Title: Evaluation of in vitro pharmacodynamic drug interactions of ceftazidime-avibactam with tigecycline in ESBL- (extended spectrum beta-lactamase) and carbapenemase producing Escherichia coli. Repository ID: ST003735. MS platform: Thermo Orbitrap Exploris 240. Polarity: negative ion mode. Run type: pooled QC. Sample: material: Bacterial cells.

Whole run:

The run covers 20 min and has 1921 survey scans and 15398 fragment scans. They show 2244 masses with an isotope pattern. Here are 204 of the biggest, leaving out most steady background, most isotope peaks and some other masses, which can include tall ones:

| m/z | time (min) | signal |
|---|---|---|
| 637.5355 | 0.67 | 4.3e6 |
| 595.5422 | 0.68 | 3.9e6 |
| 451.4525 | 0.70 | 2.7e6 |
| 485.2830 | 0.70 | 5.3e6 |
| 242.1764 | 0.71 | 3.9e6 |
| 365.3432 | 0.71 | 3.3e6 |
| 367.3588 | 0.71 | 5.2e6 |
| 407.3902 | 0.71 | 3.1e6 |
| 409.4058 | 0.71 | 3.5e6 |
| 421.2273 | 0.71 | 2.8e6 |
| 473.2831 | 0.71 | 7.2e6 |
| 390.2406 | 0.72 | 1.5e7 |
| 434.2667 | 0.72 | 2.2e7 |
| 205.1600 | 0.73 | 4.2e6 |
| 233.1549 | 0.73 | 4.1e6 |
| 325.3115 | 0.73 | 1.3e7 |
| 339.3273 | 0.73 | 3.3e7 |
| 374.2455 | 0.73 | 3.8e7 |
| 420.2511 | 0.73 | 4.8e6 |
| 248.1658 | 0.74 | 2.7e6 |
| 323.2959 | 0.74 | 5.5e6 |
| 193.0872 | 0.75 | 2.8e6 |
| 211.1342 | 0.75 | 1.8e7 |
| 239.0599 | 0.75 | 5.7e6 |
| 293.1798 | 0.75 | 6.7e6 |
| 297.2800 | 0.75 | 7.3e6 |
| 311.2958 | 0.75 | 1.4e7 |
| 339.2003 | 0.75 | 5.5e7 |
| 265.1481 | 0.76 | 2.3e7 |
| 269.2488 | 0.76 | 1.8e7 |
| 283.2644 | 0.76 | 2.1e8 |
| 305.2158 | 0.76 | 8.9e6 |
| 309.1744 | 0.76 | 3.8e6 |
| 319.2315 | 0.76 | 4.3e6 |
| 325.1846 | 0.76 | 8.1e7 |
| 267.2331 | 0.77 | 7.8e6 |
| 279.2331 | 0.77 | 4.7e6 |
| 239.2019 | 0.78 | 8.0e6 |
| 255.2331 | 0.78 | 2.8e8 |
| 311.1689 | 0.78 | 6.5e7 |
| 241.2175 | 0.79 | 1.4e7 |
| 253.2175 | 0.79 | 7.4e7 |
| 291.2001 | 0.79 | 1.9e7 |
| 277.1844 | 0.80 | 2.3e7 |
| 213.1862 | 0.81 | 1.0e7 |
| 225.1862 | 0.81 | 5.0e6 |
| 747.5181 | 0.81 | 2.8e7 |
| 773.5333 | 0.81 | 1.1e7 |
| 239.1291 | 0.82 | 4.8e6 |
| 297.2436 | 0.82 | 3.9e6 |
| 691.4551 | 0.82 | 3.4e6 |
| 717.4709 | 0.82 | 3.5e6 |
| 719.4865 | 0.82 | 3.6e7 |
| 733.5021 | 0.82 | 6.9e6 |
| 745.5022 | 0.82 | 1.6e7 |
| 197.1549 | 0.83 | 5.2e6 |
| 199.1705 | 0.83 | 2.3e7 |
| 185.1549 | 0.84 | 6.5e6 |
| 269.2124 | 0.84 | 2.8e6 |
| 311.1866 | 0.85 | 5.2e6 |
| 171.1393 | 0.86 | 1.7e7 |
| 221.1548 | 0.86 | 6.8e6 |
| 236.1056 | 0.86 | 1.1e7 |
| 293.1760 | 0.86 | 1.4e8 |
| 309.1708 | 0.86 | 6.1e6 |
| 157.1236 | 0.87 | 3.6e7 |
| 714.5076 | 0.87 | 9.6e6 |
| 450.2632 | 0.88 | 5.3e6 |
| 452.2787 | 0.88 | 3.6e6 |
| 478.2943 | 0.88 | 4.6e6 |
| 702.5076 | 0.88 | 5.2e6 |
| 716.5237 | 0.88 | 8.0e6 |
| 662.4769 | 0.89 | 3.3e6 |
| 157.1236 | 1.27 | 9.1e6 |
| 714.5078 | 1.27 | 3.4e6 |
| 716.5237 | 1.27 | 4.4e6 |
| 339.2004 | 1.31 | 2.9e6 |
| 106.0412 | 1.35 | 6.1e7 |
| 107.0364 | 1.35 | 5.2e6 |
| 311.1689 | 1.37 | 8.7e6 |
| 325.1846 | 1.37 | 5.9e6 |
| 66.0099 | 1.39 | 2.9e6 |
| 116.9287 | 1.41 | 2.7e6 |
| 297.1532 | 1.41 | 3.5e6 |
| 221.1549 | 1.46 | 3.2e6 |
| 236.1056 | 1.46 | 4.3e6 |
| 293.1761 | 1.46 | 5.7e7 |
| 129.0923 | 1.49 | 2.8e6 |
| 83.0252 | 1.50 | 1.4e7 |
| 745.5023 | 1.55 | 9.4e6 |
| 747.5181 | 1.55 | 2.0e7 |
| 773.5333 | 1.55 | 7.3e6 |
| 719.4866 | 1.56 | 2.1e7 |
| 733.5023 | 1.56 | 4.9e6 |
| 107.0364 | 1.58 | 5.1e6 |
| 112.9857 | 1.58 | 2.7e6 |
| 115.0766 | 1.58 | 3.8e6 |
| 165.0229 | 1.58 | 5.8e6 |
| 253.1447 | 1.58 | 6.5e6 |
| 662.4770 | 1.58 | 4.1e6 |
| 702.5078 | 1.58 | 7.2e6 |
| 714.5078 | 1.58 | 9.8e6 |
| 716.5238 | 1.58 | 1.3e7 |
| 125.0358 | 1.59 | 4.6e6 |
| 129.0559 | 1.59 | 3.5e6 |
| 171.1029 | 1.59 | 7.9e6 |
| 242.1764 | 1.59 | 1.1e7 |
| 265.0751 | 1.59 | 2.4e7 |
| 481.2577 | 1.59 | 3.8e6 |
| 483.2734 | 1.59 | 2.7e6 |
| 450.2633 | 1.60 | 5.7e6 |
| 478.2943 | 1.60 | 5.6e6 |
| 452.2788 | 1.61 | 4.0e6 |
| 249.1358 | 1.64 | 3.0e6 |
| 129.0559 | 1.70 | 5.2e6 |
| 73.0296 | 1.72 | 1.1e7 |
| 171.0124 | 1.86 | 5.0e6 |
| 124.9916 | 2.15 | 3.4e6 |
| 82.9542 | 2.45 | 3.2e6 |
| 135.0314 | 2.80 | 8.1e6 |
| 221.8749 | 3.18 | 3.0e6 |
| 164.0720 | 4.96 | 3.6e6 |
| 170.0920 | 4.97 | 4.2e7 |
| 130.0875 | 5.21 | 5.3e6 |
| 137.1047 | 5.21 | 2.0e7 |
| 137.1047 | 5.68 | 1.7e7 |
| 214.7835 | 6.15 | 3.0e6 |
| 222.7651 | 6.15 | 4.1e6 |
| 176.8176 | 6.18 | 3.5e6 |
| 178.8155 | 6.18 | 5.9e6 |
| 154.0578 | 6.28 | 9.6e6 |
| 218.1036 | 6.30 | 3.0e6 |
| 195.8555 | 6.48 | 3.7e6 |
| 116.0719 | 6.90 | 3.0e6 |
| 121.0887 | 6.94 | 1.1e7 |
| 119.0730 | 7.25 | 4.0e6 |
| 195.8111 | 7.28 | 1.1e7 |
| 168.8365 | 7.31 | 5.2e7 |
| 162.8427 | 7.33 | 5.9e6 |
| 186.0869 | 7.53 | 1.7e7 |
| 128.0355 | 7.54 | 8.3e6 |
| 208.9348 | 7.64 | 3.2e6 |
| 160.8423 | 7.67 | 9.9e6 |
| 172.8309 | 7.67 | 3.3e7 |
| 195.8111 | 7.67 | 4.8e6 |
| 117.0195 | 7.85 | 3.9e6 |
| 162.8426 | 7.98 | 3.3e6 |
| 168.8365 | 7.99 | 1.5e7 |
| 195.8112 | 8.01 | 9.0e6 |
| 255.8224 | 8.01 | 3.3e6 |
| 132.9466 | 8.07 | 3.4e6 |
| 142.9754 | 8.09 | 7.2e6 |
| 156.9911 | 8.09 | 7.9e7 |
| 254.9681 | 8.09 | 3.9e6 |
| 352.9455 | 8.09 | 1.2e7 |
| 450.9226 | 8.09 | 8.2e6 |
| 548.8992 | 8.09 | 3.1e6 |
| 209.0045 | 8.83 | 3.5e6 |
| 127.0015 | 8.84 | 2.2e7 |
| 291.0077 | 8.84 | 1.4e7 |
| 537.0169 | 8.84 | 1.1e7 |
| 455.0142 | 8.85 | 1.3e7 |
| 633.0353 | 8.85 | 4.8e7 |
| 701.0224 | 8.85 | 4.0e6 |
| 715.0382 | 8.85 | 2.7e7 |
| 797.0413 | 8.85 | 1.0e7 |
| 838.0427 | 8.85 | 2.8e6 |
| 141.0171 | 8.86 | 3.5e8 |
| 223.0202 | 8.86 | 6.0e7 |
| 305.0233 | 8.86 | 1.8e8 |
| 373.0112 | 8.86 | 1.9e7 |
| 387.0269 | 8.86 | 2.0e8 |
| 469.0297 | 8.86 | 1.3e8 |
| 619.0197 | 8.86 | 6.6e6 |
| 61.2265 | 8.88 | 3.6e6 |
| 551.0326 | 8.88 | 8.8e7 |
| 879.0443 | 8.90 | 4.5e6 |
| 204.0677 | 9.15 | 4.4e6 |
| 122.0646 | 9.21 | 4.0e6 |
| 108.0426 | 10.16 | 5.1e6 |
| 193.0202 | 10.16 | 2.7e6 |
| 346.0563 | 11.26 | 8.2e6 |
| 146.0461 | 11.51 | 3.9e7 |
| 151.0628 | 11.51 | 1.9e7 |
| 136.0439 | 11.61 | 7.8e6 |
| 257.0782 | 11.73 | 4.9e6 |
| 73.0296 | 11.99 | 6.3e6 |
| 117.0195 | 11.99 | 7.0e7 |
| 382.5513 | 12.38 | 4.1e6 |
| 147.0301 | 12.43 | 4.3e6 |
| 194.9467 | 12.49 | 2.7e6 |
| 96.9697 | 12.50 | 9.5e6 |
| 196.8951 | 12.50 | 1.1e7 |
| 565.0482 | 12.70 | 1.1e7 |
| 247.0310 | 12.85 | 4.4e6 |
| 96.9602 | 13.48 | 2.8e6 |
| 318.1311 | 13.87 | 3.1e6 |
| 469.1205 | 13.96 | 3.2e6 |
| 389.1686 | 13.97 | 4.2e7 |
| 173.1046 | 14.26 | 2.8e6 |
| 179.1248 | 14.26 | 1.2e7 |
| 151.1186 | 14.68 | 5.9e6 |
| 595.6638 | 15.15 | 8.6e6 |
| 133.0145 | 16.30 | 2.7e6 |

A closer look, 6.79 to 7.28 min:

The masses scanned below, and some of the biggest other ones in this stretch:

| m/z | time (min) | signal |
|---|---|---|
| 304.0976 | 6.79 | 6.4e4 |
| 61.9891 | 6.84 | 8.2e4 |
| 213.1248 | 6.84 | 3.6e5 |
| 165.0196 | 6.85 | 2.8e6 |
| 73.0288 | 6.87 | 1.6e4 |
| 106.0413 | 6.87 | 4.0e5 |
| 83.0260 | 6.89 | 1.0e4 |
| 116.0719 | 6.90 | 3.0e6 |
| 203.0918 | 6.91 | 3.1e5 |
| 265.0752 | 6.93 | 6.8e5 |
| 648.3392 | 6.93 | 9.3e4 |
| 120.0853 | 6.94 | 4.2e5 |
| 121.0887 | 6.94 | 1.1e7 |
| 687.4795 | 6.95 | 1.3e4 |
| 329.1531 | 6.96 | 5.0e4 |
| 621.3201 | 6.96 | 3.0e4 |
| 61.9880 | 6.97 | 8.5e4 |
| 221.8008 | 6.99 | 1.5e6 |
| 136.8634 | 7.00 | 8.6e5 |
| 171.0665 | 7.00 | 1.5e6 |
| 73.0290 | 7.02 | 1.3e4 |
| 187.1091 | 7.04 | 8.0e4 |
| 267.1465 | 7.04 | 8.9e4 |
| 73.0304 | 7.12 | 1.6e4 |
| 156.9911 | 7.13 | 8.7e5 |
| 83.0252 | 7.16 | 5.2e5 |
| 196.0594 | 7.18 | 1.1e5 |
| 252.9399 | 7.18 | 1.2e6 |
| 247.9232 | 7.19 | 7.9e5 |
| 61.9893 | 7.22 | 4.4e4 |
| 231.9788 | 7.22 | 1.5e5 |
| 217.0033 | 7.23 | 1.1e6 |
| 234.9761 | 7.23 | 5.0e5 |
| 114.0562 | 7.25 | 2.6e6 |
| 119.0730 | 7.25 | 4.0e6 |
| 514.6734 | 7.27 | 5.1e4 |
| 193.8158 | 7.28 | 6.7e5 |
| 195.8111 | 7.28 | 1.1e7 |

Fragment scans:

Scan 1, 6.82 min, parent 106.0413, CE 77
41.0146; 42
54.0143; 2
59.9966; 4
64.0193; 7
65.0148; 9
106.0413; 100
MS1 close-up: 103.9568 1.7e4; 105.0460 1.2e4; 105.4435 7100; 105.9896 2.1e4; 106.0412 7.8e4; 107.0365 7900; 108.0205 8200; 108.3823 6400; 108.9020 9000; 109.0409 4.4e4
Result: Likely formula C5H5N3 ([M-H]-, ion C5H4N3-).
Structure candidates for C5H5N3 [M-H]-, most likely first:
  5-ethynyl-1H-imidazol-2-amine, C#Cc1cnc(N)[nH]1, p=11%
  CC(CC#N)=NC#N (in silico), p=4%
  not listed, p=85%
Peak formulas, by exact mass:
  64.0193: C4H2N- (loss of CH2N2)
  65.0148: C3HN2- (loss of C2H3N)
  106.0413: precursor

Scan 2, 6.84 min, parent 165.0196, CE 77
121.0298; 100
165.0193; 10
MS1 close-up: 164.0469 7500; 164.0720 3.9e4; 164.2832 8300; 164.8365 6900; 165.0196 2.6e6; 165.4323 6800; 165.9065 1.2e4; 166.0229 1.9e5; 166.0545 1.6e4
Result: Likely formula C8H6O4 ([M-H]-, ion C8H5O4-).
Structure candidates for C8H6O4 [M-H]-, most likely first:
  Terephthalic acid, O=C(O)c1ccc(C(=O)O)cc1, p=41%
  not listed, p=59%
Peak formulas, by exact mass:
  121.0298: C7H5O2- (loss of CO2)
  165.0193: precursor

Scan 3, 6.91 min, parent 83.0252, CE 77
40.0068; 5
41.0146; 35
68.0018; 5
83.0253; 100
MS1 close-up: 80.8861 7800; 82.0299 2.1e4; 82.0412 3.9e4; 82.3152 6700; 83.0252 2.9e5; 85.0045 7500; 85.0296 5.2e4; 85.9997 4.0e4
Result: Likely formula C3H4N2O ([M-H]-, ion C3H3N2O-).
Structure candidates for C3H4N2O [M-H]-, most likely first:
  N-cyanoacetamide, CC(=O)NC#N, p=43%
  not listed, p=57%
Peak formulas, by exact mass:
  68.0018: C2N2O-•
  83.0253: precursor

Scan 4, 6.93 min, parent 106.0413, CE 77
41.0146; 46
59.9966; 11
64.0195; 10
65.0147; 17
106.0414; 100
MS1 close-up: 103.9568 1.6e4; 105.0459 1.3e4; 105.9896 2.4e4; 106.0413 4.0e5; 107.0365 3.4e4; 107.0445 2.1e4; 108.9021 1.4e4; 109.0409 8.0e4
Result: Composition C5H4N3-; not identified further.
Peak formulas, by exact mass:
  64.0195: C4H2N- (loss of CH2N2)
  65.0147: C3HN2- (loss of C2H3N)
  106.0414: precursor

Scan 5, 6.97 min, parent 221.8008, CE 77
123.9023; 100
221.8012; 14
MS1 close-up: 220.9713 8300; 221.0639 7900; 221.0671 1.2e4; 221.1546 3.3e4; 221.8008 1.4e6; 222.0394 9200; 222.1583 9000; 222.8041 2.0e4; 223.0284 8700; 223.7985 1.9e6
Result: Reads as inorganic or metal-containing ion.

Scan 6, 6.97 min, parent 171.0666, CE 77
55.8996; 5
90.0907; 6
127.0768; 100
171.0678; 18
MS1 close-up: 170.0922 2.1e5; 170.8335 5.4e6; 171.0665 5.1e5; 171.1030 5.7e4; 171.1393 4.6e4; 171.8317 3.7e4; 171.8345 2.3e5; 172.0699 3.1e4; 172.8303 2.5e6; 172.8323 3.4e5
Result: Composition C8H11O4-; not identified further.
Peak formulas, by exact mass:
  127.0768: C7H11O2- (loss of CO2)
  171.0678: precursor

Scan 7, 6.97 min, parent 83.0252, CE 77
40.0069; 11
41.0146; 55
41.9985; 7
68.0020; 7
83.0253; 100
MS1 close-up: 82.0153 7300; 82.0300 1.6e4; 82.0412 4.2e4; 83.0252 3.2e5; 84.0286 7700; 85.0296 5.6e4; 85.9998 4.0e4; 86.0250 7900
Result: Likely formula C3H4N2O ([M-H]-, ion C3H3N2O-).
Structure candidates for C3H4N2O [M-H]-, most likely first:
  N-cyanoacetamide, CC(=O)NC#N, p=43%
  not listed, p=57%
Peak formulas, by exact mass:
  41.9985: CNO- (loss of C2H3N)
  68.0020: C2N2O-•
  83.0253: precursor

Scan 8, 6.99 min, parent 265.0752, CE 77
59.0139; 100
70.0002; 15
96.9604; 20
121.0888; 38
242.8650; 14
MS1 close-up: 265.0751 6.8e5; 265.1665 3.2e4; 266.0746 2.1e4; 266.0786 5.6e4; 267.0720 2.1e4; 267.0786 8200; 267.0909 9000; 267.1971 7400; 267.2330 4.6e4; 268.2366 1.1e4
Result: Likely formula C10H18O6S ([M-H]-, ion C10H17O6S-). This scan alone may not settle the call.
Peak formulas, by exact mass:
  59.0139: C2H3O2-
  96.9604: HO4S-

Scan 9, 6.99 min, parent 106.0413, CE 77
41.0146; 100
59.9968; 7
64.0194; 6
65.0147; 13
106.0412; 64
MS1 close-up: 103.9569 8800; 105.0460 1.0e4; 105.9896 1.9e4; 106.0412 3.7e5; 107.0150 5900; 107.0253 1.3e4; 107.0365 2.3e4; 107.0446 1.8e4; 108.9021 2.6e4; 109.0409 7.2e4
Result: Likely formula C5H5N3 ([M-H]-, ion C5H4N3-).
Structure candidates for C5H5N3 [M-H]-, most likely first:
  5-ethynyl-1H-imidazol-2-amine, C#Cc1cnc(N)[nH]1, p=11%
  CC(CC#N)=NC#N (in silico), p=4%
  not listed, p=85%
Peak formulas, by exact mass:
  64.0194: C4H2N- (loss of CH2N2)
  65.0147: C3HN2- (loss of C2H3N)
  106.0412: precursor

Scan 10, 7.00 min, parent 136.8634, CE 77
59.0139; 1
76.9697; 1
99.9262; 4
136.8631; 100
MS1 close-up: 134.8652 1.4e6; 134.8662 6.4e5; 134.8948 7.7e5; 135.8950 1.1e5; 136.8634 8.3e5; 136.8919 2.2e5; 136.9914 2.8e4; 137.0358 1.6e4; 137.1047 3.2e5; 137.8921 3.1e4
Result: Reads as inorganic or metal-containing ion. This scan alone may not settle the call.

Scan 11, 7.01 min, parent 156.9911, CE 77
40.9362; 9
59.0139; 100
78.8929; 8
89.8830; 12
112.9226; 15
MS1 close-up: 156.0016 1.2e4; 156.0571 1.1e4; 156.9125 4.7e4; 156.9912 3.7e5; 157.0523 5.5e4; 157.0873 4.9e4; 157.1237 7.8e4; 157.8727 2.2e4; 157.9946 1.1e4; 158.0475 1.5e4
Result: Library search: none. Formula: undetermined. Neutral losses: H3PO4 to 59.0139.

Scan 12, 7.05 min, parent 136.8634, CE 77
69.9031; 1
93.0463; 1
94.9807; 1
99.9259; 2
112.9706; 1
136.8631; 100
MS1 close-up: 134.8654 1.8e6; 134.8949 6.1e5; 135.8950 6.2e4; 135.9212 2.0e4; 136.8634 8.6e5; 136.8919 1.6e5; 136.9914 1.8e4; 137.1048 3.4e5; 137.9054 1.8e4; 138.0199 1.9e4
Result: Reads as inorganic or metal-containing ion. This scan alone may not settle the call.

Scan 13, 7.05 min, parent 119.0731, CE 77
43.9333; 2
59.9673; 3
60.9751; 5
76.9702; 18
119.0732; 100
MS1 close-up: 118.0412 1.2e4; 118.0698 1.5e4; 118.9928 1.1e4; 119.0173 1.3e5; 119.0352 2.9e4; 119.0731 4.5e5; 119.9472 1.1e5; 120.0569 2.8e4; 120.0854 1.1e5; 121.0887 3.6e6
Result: Reads as inorganic or metal-containing ion.

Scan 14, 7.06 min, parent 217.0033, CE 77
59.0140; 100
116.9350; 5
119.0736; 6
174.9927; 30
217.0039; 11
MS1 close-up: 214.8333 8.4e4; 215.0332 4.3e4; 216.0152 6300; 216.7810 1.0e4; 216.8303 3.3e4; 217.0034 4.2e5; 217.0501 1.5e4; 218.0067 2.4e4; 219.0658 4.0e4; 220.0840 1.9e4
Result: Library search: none. Formula candidates: C4H11O6P2- 0.21. Neutral losses: C2H2O to 174.9927.

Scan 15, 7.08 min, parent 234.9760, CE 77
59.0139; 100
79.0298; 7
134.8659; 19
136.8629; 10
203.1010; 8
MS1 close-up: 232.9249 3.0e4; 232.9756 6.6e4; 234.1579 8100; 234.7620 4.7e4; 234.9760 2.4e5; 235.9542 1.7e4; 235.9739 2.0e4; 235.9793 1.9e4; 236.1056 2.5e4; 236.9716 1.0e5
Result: Reads as inorganic or metal-containing ion. This scan alone may not settle the call.

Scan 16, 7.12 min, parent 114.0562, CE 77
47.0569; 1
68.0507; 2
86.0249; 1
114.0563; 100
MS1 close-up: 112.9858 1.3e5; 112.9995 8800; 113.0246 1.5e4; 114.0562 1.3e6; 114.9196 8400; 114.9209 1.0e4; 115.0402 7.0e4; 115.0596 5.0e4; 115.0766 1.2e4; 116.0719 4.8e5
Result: Composition C5H8NO2-; not identified further.
Peak formulas, by exact mass:
  68.0507: C4H6N- (loss of CH2O2)
  86.0249: C3H4NO2- (loss of C2H4)
  114.0563: precursor

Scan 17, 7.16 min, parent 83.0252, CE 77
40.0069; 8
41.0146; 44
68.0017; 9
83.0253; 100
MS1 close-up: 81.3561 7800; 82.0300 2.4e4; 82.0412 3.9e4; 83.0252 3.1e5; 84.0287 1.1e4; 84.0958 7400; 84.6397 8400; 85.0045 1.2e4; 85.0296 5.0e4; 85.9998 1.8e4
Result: Likely formula C3H4N2O ([M-H]-, ion C3H3N2O-).
Structure candidates for C3H4N2O [M-H]-, most likely first:
  N-cyanoacetamide, CC(=O)NC#N, p=43%
  not listed, p=57%
Peak formulas, by exact mass:
  68.0017: C2N2O-•
  83.0253: precursor

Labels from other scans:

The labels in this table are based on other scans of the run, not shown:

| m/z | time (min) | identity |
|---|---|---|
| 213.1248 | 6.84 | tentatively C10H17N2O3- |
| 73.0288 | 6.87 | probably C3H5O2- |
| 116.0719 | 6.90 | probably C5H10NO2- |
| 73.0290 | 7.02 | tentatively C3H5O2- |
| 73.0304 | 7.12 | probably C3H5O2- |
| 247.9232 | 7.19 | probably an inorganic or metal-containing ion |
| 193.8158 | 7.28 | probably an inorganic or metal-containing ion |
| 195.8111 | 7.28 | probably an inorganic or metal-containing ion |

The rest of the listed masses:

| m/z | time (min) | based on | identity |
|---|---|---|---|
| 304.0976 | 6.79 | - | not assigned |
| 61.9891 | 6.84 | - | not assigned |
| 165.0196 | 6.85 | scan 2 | probably C8H6O4 [M-H]- |
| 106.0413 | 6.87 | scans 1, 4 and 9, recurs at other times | probably C5H5N3 [M-H]- (perhaps background, or a peak's tail) |
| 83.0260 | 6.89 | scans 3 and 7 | probably C3H4N2O [M-H]- |
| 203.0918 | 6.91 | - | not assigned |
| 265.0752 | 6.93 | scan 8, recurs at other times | probably C10H18O6S [M-H]- (perhaps background, or a peak's tail) |
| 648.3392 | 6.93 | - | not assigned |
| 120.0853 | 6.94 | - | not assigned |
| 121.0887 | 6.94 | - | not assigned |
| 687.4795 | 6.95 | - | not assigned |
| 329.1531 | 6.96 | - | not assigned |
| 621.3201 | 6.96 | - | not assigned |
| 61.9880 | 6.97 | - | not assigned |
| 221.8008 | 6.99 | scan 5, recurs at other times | probably an inorganic or metal-containing ion (perhaps background, or a peak's tail) |
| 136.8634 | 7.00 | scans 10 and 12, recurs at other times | probably an inorganic or metal-containing ion (perhaps background, or a peak's tail) |
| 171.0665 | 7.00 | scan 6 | C8H11O4- |
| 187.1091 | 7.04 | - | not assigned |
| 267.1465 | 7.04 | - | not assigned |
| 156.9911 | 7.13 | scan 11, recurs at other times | not assigned (perhaps background, or a peak's tail) |
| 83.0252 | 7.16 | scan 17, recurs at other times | probably C3H4N2O [M-H]- (perhaps background, or a peak's tail) |
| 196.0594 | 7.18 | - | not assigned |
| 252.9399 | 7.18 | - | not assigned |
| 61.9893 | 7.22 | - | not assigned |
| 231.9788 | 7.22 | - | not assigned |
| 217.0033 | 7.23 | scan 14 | not assigned |
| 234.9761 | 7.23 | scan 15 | probably an inorganic or metal-containing ion |
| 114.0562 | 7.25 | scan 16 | C5H8NO2- |
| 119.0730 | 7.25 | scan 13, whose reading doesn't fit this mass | not assigned |
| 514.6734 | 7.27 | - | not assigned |